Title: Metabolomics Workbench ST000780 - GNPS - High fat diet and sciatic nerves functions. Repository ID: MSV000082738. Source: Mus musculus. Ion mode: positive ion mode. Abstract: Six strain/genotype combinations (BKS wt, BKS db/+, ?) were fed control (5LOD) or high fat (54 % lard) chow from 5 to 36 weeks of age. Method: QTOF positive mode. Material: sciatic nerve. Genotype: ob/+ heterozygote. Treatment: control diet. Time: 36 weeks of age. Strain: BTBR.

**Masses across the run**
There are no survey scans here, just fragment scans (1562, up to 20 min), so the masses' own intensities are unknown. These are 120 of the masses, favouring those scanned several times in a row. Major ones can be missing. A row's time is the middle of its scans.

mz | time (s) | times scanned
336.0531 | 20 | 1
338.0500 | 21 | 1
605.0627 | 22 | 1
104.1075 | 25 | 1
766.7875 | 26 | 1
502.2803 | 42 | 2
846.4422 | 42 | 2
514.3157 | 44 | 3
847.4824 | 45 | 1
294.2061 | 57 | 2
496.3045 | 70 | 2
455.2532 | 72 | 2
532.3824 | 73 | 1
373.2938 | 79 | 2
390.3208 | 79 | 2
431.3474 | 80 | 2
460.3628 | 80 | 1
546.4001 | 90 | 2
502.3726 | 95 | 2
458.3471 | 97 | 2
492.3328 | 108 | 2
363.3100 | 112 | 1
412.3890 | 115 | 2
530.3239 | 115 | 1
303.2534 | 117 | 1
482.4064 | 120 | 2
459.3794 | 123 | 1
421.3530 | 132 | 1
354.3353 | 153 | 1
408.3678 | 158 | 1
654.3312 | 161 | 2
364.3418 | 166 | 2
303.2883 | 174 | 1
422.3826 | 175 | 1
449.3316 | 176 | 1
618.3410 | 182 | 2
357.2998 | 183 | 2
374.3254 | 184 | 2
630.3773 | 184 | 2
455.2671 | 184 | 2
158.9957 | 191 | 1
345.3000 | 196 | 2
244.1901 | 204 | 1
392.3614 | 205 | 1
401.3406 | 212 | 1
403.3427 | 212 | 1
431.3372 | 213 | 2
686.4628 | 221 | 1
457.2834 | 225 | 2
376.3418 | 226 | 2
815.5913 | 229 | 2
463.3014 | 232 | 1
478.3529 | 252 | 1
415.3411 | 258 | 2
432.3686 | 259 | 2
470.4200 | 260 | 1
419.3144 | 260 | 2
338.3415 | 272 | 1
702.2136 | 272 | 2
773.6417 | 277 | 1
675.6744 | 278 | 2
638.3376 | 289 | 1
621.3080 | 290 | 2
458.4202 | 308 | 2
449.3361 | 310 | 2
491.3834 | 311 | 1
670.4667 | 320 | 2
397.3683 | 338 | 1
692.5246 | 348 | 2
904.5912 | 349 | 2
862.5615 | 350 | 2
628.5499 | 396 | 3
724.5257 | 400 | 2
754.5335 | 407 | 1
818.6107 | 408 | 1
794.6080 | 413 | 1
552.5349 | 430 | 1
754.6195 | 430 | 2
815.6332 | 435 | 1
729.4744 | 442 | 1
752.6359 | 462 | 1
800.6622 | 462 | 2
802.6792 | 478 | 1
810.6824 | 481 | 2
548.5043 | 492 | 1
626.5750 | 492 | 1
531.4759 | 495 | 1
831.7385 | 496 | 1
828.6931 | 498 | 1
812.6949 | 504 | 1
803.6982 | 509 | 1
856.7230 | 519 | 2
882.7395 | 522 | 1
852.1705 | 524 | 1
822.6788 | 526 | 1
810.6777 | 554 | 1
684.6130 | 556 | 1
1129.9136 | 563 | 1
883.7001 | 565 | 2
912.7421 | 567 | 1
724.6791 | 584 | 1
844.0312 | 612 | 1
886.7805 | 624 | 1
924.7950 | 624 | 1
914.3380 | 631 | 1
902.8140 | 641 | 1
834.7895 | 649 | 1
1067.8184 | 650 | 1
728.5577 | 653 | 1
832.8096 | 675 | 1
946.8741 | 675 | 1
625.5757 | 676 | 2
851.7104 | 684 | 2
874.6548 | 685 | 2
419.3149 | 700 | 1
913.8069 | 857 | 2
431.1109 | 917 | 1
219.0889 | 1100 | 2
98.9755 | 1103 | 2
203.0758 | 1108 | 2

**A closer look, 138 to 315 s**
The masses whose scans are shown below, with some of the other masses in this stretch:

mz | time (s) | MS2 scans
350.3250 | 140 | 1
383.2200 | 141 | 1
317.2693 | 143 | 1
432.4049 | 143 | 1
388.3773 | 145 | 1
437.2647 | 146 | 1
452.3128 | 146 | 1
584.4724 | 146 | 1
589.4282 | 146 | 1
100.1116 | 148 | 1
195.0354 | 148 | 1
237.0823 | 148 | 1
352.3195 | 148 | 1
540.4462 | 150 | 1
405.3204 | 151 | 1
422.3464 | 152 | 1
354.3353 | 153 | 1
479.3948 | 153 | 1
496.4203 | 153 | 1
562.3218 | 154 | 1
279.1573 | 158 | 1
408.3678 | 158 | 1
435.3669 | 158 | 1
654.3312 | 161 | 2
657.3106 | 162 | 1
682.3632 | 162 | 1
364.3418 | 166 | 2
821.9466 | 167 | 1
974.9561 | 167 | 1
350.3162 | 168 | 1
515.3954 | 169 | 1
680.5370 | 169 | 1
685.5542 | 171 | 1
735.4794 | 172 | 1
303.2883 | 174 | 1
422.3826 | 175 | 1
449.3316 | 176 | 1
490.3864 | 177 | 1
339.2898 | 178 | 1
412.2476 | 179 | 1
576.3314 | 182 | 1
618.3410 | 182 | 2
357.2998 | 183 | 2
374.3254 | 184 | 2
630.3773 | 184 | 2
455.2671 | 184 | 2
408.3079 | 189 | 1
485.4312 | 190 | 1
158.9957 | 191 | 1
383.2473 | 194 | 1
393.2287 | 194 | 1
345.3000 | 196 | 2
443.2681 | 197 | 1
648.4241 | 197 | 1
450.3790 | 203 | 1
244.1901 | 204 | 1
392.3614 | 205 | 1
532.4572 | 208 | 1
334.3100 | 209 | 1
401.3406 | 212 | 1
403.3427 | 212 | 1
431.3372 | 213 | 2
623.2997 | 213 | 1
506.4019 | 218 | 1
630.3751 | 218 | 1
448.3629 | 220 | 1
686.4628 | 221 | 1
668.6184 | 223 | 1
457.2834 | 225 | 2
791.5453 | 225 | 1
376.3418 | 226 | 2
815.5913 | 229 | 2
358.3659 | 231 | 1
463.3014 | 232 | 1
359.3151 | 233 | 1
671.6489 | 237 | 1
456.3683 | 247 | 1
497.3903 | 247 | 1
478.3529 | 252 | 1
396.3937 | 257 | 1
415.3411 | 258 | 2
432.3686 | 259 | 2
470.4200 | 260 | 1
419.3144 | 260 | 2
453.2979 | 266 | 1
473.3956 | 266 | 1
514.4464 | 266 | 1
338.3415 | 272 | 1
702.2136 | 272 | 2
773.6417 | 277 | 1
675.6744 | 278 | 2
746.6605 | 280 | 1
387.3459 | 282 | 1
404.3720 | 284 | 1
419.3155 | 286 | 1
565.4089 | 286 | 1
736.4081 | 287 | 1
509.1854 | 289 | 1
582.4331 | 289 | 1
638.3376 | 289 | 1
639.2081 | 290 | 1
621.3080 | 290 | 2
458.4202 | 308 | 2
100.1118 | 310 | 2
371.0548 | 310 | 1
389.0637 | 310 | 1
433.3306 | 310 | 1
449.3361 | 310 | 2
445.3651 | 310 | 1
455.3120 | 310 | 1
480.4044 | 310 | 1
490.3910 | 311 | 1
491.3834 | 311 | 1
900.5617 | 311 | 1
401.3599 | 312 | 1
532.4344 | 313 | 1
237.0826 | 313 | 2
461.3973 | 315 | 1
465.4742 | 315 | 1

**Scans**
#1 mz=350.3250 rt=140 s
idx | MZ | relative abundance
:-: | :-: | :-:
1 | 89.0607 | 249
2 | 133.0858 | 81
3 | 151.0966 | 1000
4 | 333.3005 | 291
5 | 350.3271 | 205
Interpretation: Tentatively 2-[2-(2-tridecoxyethoxy)ethoxy]ethanol, CCCCCCCCCCCCCOCCOCCOCCO or a related isomer (C19H40O4, [M+NH4]+). Likely class: Organooxygen compounds.
Peak formulas, by exact mass: 151.0966 C6H15O4+; 333.3005 C19H41O4+; 350.3271 C19H44NO4+ (precursor)

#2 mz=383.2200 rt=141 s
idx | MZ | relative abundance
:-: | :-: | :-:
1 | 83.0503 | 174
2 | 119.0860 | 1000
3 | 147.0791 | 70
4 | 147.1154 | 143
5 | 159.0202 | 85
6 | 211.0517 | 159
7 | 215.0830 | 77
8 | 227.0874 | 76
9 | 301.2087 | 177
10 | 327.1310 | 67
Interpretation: Fragments with one fitting formula: 119.0860 C9H11+, 83.0503 C5H7O+. No confident formula. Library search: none.

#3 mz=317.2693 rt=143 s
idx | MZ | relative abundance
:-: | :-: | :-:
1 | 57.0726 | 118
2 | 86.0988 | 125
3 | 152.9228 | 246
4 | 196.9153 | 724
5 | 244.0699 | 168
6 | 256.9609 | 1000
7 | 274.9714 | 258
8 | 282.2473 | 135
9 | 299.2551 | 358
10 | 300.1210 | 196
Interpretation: Ion formula probably C18H37O4+. This spectrum alone may not be enough to confirm it.

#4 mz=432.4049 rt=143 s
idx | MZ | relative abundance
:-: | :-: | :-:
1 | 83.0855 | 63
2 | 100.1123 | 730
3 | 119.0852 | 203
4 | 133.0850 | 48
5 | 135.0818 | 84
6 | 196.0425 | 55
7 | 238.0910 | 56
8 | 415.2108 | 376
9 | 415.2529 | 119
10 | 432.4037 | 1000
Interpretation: Fragments with one fitting formula: 119.0852 C9H11+, 100.1123 C6H14N+, 83.0855 C6H11+. No confident formula. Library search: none.

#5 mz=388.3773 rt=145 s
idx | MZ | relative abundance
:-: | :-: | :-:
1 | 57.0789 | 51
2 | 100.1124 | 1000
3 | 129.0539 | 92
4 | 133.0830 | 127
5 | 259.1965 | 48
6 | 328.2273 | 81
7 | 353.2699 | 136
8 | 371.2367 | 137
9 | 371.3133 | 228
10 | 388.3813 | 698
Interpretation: Fragments with one fitting formula: 100.1124 C6H14N+. Tentative formulas, best first: C23H50NO3+, score 0.22. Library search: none.

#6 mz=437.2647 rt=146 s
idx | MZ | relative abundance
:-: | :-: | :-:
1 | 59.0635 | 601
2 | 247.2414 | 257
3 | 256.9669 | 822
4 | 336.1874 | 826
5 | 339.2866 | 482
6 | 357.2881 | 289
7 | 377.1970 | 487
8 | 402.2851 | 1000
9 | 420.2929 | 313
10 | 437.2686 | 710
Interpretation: Precursor loses H3PO4 to 339.2866. No confident formula. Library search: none.

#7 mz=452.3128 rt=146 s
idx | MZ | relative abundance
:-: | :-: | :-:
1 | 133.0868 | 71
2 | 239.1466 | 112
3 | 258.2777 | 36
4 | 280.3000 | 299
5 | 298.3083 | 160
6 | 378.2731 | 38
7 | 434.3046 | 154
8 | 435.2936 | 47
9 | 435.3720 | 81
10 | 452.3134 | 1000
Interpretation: Likely the lipid LPE O-17:1 (C22H46NO6P, [M+H]+). This scan alone may not settle the call.
Peak formulas, by exact mass: 258.2777 C16H36NO+; 280.3000 C19H38N+; 434.3046 C22H45NO5P+; 452.3134 C22H47NO6P+ (precursor)

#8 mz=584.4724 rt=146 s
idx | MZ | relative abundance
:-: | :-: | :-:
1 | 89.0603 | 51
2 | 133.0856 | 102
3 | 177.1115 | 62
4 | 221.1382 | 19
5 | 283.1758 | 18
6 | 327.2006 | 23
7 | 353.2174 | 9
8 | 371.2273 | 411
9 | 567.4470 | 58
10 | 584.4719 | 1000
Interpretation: Tentatively CCCCCCCCCCCCCCOCCOCCOCCOCCOCCOCCOCCOCCO or a related isomer (C30H62O9, [M+NH4]+). Likely class: Organooxygen compounds.
Peak formulas, by exact mass: 89.0603 C4H9O2+; 133.0856 C6H13O3+; 177.1115 C8H17O4+; 221.1382 C10H21O5+; 283.1758 C12H27O7+; 327.2006 C14H31O8+; 371.2273 C16H35O9+; 567.4470 C30H63O9+; 584.4719 C30H66NO9+ (precursor)
Possible structures for C30H62O9 [M+NH4]+ (probability): CCCCCCCCCCCCCCOCCOCCOCCOCCOCCOCCOCCOCCO 0.39; CCCCCCCCCCCCC(C)OCCOCCOCCOCCOCCOCCOCCOCCO (in silico) 0.05; something else 0.56

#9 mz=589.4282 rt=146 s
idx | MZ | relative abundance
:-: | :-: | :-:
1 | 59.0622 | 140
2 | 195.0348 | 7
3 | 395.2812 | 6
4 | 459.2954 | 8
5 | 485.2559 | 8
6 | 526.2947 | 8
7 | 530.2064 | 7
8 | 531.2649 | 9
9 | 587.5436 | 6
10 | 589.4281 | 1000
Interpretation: Appears at about the same time as scan 8, and the two masses fit one molecule, C30H62O9, as [M+NH4]+ there and [M+Na]+ here. So this ion is probably C30H62NaO9+.

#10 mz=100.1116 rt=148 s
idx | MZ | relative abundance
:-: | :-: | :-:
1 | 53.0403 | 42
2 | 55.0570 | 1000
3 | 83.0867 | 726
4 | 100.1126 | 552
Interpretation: Ion formula probably C6H14N+. This scan alone may not settle the call.

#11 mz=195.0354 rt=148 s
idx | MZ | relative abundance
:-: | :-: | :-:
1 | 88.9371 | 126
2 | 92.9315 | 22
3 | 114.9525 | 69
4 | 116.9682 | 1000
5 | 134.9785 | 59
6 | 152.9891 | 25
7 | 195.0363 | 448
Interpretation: Reads as inorganic or metal-containing ion.

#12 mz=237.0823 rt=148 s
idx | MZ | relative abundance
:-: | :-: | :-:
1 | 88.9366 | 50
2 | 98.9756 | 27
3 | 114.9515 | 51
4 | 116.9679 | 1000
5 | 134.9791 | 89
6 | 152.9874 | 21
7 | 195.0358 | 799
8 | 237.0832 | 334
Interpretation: Reads as inorganic or metal-containing ion.

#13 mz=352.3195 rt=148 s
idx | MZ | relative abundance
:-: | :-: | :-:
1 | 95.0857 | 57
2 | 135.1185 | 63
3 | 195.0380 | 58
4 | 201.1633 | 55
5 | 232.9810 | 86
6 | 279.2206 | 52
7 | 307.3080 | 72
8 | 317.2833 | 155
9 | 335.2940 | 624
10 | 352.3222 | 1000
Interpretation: Ion formula C22H42NO2+; adduct and structure open.
Peak formulas, by exact mass: 95.0857 C7H11+; 317.2833 C22H37O+; 335.2940 C22H39O2+; 352.3222 C22H42NO2+ (precursor)

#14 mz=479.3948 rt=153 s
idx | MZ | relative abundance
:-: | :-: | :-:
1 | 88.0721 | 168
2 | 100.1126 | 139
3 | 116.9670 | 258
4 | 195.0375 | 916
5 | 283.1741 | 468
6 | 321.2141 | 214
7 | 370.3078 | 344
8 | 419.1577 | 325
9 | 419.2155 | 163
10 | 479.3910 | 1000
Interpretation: Ion formula probably C26H55O7+. This ion alone may not settle the call.

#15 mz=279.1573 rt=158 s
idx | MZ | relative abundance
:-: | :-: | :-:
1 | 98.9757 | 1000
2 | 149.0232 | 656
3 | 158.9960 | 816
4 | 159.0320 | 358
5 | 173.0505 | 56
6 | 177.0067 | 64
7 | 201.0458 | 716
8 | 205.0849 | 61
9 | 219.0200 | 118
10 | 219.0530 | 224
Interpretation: Likely calcium adduct ion: CaC10H27N2O4+.

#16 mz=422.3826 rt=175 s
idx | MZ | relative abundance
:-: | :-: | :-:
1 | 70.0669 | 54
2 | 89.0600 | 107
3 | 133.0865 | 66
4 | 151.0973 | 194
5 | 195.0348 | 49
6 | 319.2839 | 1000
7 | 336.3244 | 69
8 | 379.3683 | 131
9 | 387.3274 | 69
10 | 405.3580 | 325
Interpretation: Ion C23H52NO5+, likely [M+NH4]+ of C23H48O5; structure open.
Peak formulas, by exact mass: 151.0973 C6H15O4+; 319.2839 C18H39O4+; 336.3244 C22H42NO+; 405.3580 C23H49O5+

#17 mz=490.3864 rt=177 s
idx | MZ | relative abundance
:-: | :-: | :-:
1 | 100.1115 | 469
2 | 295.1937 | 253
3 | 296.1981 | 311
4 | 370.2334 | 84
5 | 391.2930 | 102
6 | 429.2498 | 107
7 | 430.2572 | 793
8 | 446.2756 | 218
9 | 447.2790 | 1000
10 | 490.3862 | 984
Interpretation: Fragments with one fitting formula: 100.1115 C6H14N+. No confident formula. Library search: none.

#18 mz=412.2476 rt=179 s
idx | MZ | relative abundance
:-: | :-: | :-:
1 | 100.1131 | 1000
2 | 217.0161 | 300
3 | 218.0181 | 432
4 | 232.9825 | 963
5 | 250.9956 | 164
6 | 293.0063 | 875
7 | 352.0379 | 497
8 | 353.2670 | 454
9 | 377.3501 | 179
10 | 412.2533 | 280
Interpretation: Fragments with one fitting formula: 100.1131 C6H14N+. No confident formula. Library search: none.

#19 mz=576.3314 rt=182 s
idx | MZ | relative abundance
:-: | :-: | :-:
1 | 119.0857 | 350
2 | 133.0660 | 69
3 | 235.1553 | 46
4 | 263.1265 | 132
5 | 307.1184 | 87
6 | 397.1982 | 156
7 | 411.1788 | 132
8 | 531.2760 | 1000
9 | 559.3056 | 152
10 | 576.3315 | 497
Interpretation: Precursor loses NH3 to 559.3056, C2H7N to 531.2760. Fragments with one fitting formula: 119.0857 C9H11+. Tentative formulas, best first: C27H50N3O8S+, score 0.16. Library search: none.

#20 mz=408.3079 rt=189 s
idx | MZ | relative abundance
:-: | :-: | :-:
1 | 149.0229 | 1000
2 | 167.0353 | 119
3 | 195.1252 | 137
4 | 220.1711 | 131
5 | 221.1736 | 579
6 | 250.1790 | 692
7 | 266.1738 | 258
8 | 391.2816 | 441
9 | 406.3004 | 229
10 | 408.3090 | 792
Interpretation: Ion formula C24H42NO4+; adduct and structure open. Likely class: Benzene and substituted derivatives.
Peak formulas, by exact mass: 149.0229 C8H5O3+; 195.1252 C11H17NO2+•; 220.1711 C14H22NO+; 221.1736 C11H25O4+; 250.1790 C15H24NO2+; 266.1738 C15H24NO3+; 408.3090 C24H42NO4+ (precursor)

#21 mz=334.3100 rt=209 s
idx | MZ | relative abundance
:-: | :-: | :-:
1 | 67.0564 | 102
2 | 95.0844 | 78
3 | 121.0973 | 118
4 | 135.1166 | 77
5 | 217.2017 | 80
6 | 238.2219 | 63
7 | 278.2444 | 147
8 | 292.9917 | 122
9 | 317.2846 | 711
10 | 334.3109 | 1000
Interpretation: Ion formula C22H40NO+; adduct and structure open.
Peak formulas, by exact mass: 135.1166 C10H15+; 317.2846 C22H37O+; 334.3109 C22H40NO+ (precursor)

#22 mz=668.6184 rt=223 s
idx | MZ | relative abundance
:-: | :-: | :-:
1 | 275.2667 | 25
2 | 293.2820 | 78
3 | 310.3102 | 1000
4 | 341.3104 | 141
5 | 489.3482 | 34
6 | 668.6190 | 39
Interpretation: Ion formula C41H82NO5+; adduct and structure open.
Peak formulas, by exact mass: 293.2820 C20H37O+; 310.3102 C20H40NO+; 668.6190 C41H82NO5+ (precursor)

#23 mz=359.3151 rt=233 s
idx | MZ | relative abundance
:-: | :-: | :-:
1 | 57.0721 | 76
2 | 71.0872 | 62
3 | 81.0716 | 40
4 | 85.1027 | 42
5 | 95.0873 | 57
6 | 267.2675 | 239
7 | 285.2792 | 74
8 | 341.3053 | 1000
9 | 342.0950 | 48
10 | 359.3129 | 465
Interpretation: A weak lead: MG 18:0, C21H42O4, [M+H]+. This ion alone may not settle the call.
Peak formulas, by exact mass: 267.2675 C18H35O+; 285.2792 C18H37O2+; 341.3053 C21H41O3+; 359.3129 C21H43O4+ (precursor)

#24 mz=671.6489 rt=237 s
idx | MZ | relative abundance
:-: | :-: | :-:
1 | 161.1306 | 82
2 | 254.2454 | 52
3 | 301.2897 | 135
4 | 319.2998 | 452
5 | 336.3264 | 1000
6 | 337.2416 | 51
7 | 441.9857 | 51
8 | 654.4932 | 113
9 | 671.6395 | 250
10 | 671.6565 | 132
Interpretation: Ion formula C44H83N2O2+; adduct and structure open.
Peak formulas, by exact mass: 301.2897 C22H37+; 319.2998 C22H39O+; 336.3264 C22H42NO+; 671.6395 C44H83N2O2+ (precursor)

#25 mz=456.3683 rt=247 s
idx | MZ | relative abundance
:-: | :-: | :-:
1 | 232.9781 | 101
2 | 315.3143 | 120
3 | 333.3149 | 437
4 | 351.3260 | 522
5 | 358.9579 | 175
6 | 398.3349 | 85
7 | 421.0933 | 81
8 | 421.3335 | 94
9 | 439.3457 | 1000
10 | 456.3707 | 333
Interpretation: No confident formula. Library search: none.

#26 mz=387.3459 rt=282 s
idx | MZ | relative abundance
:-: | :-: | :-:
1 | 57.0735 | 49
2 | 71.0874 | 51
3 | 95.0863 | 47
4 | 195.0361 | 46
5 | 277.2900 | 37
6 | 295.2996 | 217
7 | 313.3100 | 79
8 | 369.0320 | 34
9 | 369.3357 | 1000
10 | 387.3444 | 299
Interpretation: Likely the lipid MG 20:0 (C23H46O4, [M+H]+).
Peak formulas, by exact mass: 95.0863 C7H11+; 295.2996 C20H39O+; 313.3100 C20H41O2+; 369.3357 C23H45O3+; 387.3444 C23H47O4+ (precursor)

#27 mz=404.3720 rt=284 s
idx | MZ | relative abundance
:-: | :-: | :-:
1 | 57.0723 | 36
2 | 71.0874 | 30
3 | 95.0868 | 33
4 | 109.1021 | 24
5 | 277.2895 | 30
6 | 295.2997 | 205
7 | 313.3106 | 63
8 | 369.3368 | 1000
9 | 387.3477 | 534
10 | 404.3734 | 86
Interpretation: Elutes with scan 26, and together they fit one molecule, C23H46O4, as [M+H]+ there and [M+NH4]+ here. A weak lead: MG 20:0, C23H46O4, [M+NH4]+.
Peak formulas, by exact mass: 295.2997 C20H39O+; 313.3106 C20H41O2+; 369.3368 C23H45O3+; 387.3477 C23H47O4+; 404.3734 C23H50NO4+ (precursor)

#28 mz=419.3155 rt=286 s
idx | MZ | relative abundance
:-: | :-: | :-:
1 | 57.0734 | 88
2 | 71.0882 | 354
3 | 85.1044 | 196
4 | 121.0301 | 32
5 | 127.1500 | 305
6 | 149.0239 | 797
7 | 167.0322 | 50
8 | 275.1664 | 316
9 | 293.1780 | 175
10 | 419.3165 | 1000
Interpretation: Ion formula C26H43O4+; adduct and structure open. This scan alone may not settle the call.

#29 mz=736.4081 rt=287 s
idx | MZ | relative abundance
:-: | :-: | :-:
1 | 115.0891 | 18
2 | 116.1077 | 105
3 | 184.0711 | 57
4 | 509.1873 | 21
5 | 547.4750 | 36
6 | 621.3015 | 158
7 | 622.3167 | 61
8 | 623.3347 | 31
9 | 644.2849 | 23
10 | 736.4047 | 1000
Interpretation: Fragments with one fitting formula: 116.1077 C6H14NO+. No confident formula. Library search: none.

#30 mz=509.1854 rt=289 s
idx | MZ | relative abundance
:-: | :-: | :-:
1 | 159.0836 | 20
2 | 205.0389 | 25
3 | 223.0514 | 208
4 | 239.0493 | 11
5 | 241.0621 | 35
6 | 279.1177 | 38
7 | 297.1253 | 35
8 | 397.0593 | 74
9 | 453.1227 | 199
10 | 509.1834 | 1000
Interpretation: Reads as metal adduct ion.

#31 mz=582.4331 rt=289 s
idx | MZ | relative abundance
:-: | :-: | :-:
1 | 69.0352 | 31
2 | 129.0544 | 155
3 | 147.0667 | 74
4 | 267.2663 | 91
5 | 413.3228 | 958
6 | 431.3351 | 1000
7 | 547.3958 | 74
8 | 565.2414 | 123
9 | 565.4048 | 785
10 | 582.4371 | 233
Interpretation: No confident formula. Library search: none.

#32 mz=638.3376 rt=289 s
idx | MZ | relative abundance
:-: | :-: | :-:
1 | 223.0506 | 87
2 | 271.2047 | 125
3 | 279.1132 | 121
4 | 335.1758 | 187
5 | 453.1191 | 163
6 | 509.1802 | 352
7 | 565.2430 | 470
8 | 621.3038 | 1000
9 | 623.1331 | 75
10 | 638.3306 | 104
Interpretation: Ion formula probably C33H54NO7P2+. This ion alone may not settle the call.

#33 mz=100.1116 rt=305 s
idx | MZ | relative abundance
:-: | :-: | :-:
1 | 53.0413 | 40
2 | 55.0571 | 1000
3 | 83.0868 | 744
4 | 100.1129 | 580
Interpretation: Ion formula C6H14N+; adduct and structure open. This scan alone may not settle the call.

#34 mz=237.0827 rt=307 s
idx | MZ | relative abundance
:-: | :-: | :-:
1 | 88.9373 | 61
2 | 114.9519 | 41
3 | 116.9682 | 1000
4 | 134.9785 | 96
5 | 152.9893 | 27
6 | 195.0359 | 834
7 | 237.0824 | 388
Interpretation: Reads as inorganic or metal-containing ion.

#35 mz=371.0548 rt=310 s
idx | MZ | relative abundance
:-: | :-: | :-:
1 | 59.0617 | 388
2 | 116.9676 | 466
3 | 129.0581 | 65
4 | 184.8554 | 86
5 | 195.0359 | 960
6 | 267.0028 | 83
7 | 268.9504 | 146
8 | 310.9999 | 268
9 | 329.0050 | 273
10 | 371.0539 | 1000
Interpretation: Reads as metal adduct ion.

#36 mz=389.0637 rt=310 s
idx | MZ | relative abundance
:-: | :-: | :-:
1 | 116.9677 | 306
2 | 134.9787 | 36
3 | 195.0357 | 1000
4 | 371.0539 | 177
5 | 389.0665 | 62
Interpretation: The ion at 195.0357 would be the monomer if this is a proton-bound dimer. Precursor loses H2O to 371.0539. No confident formula. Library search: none.

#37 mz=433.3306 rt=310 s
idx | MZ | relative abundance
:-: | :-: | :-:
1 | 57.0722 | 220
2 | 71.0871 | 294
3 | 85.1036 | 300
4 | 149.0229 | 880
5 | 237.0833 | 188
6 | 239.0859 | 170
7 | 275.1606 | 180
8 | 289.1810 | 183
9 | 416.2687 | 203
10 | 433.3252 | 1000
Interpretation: No confident formula. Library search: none.

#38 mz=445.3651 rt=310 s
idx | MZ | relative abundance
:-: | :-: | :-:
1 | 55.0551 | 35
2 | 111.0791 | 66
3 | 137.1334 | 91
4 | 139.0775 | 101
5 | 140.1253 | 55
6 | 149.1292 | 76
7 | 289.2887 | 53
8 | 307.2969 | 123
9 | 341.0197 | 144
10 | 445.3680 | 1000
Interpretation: Ion formula probably C29H49O3+. This scan alone may not settle the call.

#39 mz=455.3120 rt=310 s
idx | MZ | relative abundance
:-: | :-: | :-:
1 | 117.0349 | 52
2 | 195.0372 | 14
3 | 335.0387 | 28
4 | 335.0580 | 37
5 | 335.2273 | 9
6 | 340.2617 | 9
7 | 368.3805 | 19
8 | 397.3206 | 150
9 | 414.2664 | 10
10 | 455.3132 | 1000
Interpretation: Ion formula C27H44NaO4+; adduct and structure open. This ion alone may not settle the call.

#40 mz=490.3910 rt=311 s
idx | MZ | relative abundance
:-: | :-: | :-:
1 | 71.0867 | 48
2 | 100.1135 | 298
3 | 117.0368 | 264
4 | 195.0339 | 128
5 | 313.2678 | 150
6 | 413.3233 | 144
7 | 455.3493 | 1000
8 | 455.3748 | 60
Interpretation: Ion formula probably C30H52NO4+. This scan alone may not settle the call.
Peak formulas, by exact mass: 455.3493 C30H47O3+

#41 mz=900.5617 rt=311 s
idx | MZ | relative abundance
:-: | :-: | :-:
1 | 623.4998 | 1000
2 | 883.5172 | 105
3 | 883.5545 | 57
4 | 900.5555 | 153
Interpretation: [M+NH4]+ of PI 38:6, C47H79O13P (rule-based lipid annotation). Only the total of carbons and double bonds is known.

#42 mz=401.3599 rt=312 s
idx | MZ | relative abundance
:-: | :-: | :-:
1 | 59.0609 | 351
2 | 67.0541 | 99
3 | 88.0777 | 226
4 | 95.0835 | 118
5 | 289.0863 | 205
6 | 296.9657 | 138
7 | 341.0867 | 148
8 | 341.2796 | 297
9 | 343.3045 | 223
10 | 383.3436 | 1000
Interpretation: Ion formula probably C24H49O4+. This scan alone may not settle the call.

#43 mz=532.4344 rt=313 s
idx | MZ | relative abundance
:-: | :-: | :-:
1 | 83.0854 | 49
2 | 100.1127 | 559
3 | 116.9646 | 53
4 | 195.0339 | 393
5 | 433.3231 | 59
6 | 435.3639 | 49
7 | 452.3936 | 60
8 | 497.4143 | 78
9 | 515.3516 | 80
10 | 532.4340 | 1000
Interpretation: Fragments with one fitting formula: 100.1127 C6H14N+, 83.0854 C6H11+. No confident formula. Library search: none.

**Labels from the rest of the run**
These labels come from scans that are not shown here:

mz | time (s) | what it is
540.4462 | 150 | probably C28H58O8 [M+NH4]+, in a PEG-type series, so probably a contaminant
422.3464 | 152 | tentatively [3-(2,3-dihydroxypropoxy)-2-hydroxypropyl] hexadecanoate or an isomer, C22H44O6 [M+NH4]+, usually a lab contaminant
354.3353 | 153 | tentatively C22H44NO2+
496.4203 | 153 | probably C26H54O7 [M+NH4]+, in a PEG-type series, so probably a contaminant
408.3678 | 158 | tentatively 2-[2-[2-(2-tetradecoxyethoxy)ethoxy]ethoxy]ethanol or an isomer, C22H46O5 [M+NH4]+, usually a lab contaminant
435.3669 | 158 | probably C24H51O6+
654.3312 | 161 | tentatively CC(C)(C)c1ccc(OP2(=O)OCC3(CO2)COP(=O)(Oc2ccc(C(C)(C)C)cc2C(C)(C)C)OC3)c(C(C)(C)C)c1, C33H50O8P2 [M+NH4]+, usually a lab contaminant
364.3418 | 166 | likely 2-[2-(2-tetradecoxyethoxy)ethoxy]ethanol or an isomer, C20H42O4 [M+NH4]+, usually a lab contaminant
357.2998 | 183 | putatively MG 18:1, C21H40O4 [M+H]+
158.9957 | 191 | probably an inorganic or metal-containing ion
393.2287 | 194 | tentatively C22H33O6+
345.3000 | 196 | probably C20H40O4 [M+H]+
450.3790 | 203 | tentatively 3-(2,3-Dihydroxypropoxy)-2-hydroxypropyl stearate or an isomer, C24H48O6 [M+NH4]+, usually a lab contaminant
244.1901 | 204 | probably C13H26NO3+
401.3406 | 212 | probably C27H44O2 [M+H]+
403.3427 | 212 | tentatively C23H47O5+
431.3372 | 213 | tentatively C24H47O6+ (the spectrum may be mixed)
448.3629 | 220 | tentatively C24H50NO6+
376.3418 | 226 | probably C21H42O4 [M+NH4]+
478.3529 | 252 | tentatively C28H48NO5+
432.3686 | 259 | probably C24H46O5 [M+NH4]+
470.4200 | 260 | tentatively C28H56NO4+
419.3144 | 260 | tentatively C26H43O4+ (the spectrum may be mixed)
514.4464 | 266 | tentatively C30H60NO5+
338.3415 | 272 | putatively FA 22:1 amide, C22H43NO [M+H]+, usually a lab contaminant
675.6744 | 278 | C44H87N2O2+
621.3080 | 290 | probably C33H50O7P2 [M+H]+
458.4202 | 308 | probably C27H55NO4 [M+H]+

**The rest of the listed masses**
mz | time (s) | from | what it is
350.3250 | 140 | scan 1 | tentatively 2-[2-(2-tridecoxyethoxy)ethoxy]ethanol or an isomer, C19H40O4 [M+NH4]+, usually a lab contaminant
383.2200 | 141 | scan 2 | unassigned
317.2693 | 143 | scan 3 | tentatively C18H37O4+
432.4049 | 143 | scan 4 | unassigned
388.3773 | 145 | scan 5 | unassigned
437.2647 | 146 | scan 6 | unassigned
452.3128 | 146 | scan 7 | likely LPE O-17:1, C22H46NO6P [M+H]+
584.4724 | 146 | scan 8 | tentatively CCCCCCCCCCCCCCOCCOCCOCCOCCOCCOCCOCCOCCO or an isomer, C30H62O9 [M+NH4]+, usually a lab contaminant
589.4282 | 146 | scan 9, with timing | probably [M+Na]+ of the molecule that gives 584.4724 (tentatively CCCCCCCCCCCCCCOCCOCCOCCOCCOCCOCCOCCOCCO or an isomer), usually a lab contaminant
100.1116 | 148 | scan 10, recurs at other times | tentatively C6H14N+ (perhaps background, or a peak's tail)
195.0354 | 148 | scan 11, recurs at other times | probably an inorganic or metal-containing ion (perhaps background, or a peak's tail)
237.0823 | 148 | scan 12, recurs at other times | probably an inorganic or metal-containing ion (perhaps background, or a peak's tail)
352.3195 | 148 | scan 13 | C22H42NO2+
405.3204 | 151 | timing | probably [M+H]+ of the molecule that gives 422.3464 (C22H44O6), usually a lab contaminant
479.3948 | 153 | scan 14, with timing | probably [M+H]+ of the molecule that gives 496.4203 (C26H54O7), in a PEG-type series, so probably a contaminant
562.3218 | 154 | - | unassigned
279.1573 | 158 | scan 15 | probably a calcium adduct ion
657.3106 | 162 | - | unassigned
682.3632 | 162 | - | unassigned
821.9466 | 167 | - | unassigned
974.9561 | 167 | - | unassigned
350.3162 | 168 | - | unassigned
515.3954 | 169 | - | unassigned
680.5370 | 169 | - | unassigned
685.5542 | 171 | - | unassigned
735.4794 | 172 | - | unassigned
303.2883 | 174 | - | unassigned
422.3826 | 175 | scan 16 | probably C23H48O5 [M+NH4]+
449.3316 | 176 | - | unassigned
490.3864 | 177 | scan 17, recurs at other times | unassigned (perhaps background, or a peak's tail)
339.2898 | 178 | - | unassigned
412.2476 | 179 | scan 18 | unassigned
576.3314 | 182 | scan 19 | unassigned
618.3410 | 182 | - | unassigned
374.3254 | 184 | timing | probably [M+NH4]+ of the molecule that gives 357.2998 (putatively MG 18:1)
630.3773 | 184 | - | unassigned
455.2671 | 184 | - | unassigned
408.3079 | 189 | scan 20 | C24H42NO4+
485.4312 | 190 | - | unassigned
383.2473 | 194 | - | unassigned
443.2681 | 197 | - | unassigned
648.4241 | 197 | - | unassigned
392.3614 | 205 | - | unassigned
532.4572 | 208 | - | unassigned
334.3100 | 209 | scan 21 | C22H40NO+
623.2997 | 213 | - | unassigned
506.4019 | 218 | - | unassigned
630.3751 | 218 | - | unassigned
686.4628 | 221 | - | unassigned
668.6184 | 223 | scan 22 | C41H82NO5+
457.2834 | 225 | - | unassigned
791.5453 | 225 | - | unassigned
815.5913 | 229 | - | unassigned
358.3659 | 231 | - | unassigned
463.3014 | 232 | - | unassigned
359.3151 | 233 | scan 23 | tentatively MG 18:0, C21H42O4 [M+H]+
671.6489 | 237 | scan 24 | C44H83N2O2+
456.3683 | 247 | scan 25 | unassigned
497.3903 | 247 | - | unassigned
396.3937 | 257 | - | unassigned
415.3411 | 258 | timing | probably [M+H]+ of the molecule that gives 432.3686 (C24H46O5)
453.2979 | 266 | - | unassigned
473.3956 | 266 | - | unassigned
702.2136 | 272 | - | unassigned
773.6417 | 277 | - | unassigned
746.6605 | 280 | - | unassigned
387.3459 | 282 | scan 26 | likely MG 20:0, C23H46O4 [M+H]+
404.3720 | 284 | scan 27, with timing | probably [M+NH4]+ of the molecule that gives 387.3459 (likely MG 20:0)
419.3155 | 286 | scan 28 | probably C26H43O4+
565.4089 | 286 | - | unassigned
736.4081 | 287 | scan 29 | unassigned
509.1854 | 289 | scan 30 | probably a metal adduct ion
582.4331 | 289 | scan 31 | unassigned
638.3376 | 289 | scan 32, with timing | probably [M+NH4]+ of the molecule that gives 621.3080 (C33H50O7P2)
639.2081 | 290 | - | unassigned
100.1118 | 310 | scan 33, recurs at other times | probably C6H14N+ (perhaps background, or a peak's tail)
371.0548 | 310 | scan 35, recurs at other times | probably a metal adduct ion (perhaps background, or a peak's tail)
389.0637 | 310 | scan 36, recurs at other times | unassigned (perhaps background, or a peak's tail)
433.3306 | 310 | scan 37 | unassigned
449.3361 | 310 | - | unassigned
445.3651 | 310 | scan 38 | tentatively C29H49O3+
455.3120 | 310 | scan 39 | probably C27H44NaO4+
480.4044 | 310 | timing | probably [M+Na]+ of the molecule that gives 458.4202 (C27H55NO4)
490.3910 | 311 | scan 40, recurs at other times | tentatively C30H52NO4+ (perhaps background, or a peak's tail)
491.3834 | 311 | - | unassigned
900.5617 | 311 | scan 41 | PI 38:6, C47H79O13P [M+NH4]+
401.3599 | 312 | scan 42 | tentatively C24H49O4+
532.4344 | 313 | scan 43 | unassigned
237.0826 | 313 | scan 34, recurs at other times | probably an inorganic or metal-containing ion (perhaps background, or a peak's tail)
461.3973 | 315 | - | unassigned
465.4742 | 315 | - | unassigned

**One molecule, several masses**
- At 146 s, 2 masses probably come from one molecule, tentatively CCCCCCCCCCCCCCOCCOCCOCCOCCOCCOCCOCCOCCO or an isomer (C30H62O9), usually a lab contaminant: 584.4724 [M+NH4]+ and 589.4282 [M+Na]+.
- At 152 s, 2 masses probably come from one molecule, tentatively [3-(2,3-dihydroxypropoxy)-2-hydroxypropyl] hexadecanoate or an isomer (C22H44O6), usually a lab contaminant: 422.3464 [M+NH4]+ and 405.3204 [M+H]+.
- At 153 s, 2 masses probably come from one molecule, C26H54O7, in a PEG-type series, so probably a contaminant: 496.4203 [M+NH4]+ and 479.3948 [M+H]+.
- At 183 s, 2 masses probably come from one molecule, putatively MG 18:1 (C21H40O4): 357.2998 [M+H]+ and 374.3254 [M+NH4]+.
- At 259 s, 2 masses probably come from one molecule, C24H46O5: 432.3686 [M+NH4]+ and 415.3411 [M+H]+.
- At 282 s, 2 masses probably come from one molecule, likely MG 20:0 (C23H46O4): 387.3459 [M+H]+ and 404.3720 [M+NH4]+.
- At 290 s, 2 masses probably come from one molecule, C33H50O7P2: 621.3080 [M+H]+ and 638.3376 [M+NH4]+.
- At 308 s, 2 masses probably come from one molecule, C27H55NO4: 458.4202 [M+H]+ and 480.4044 [M+Na]+.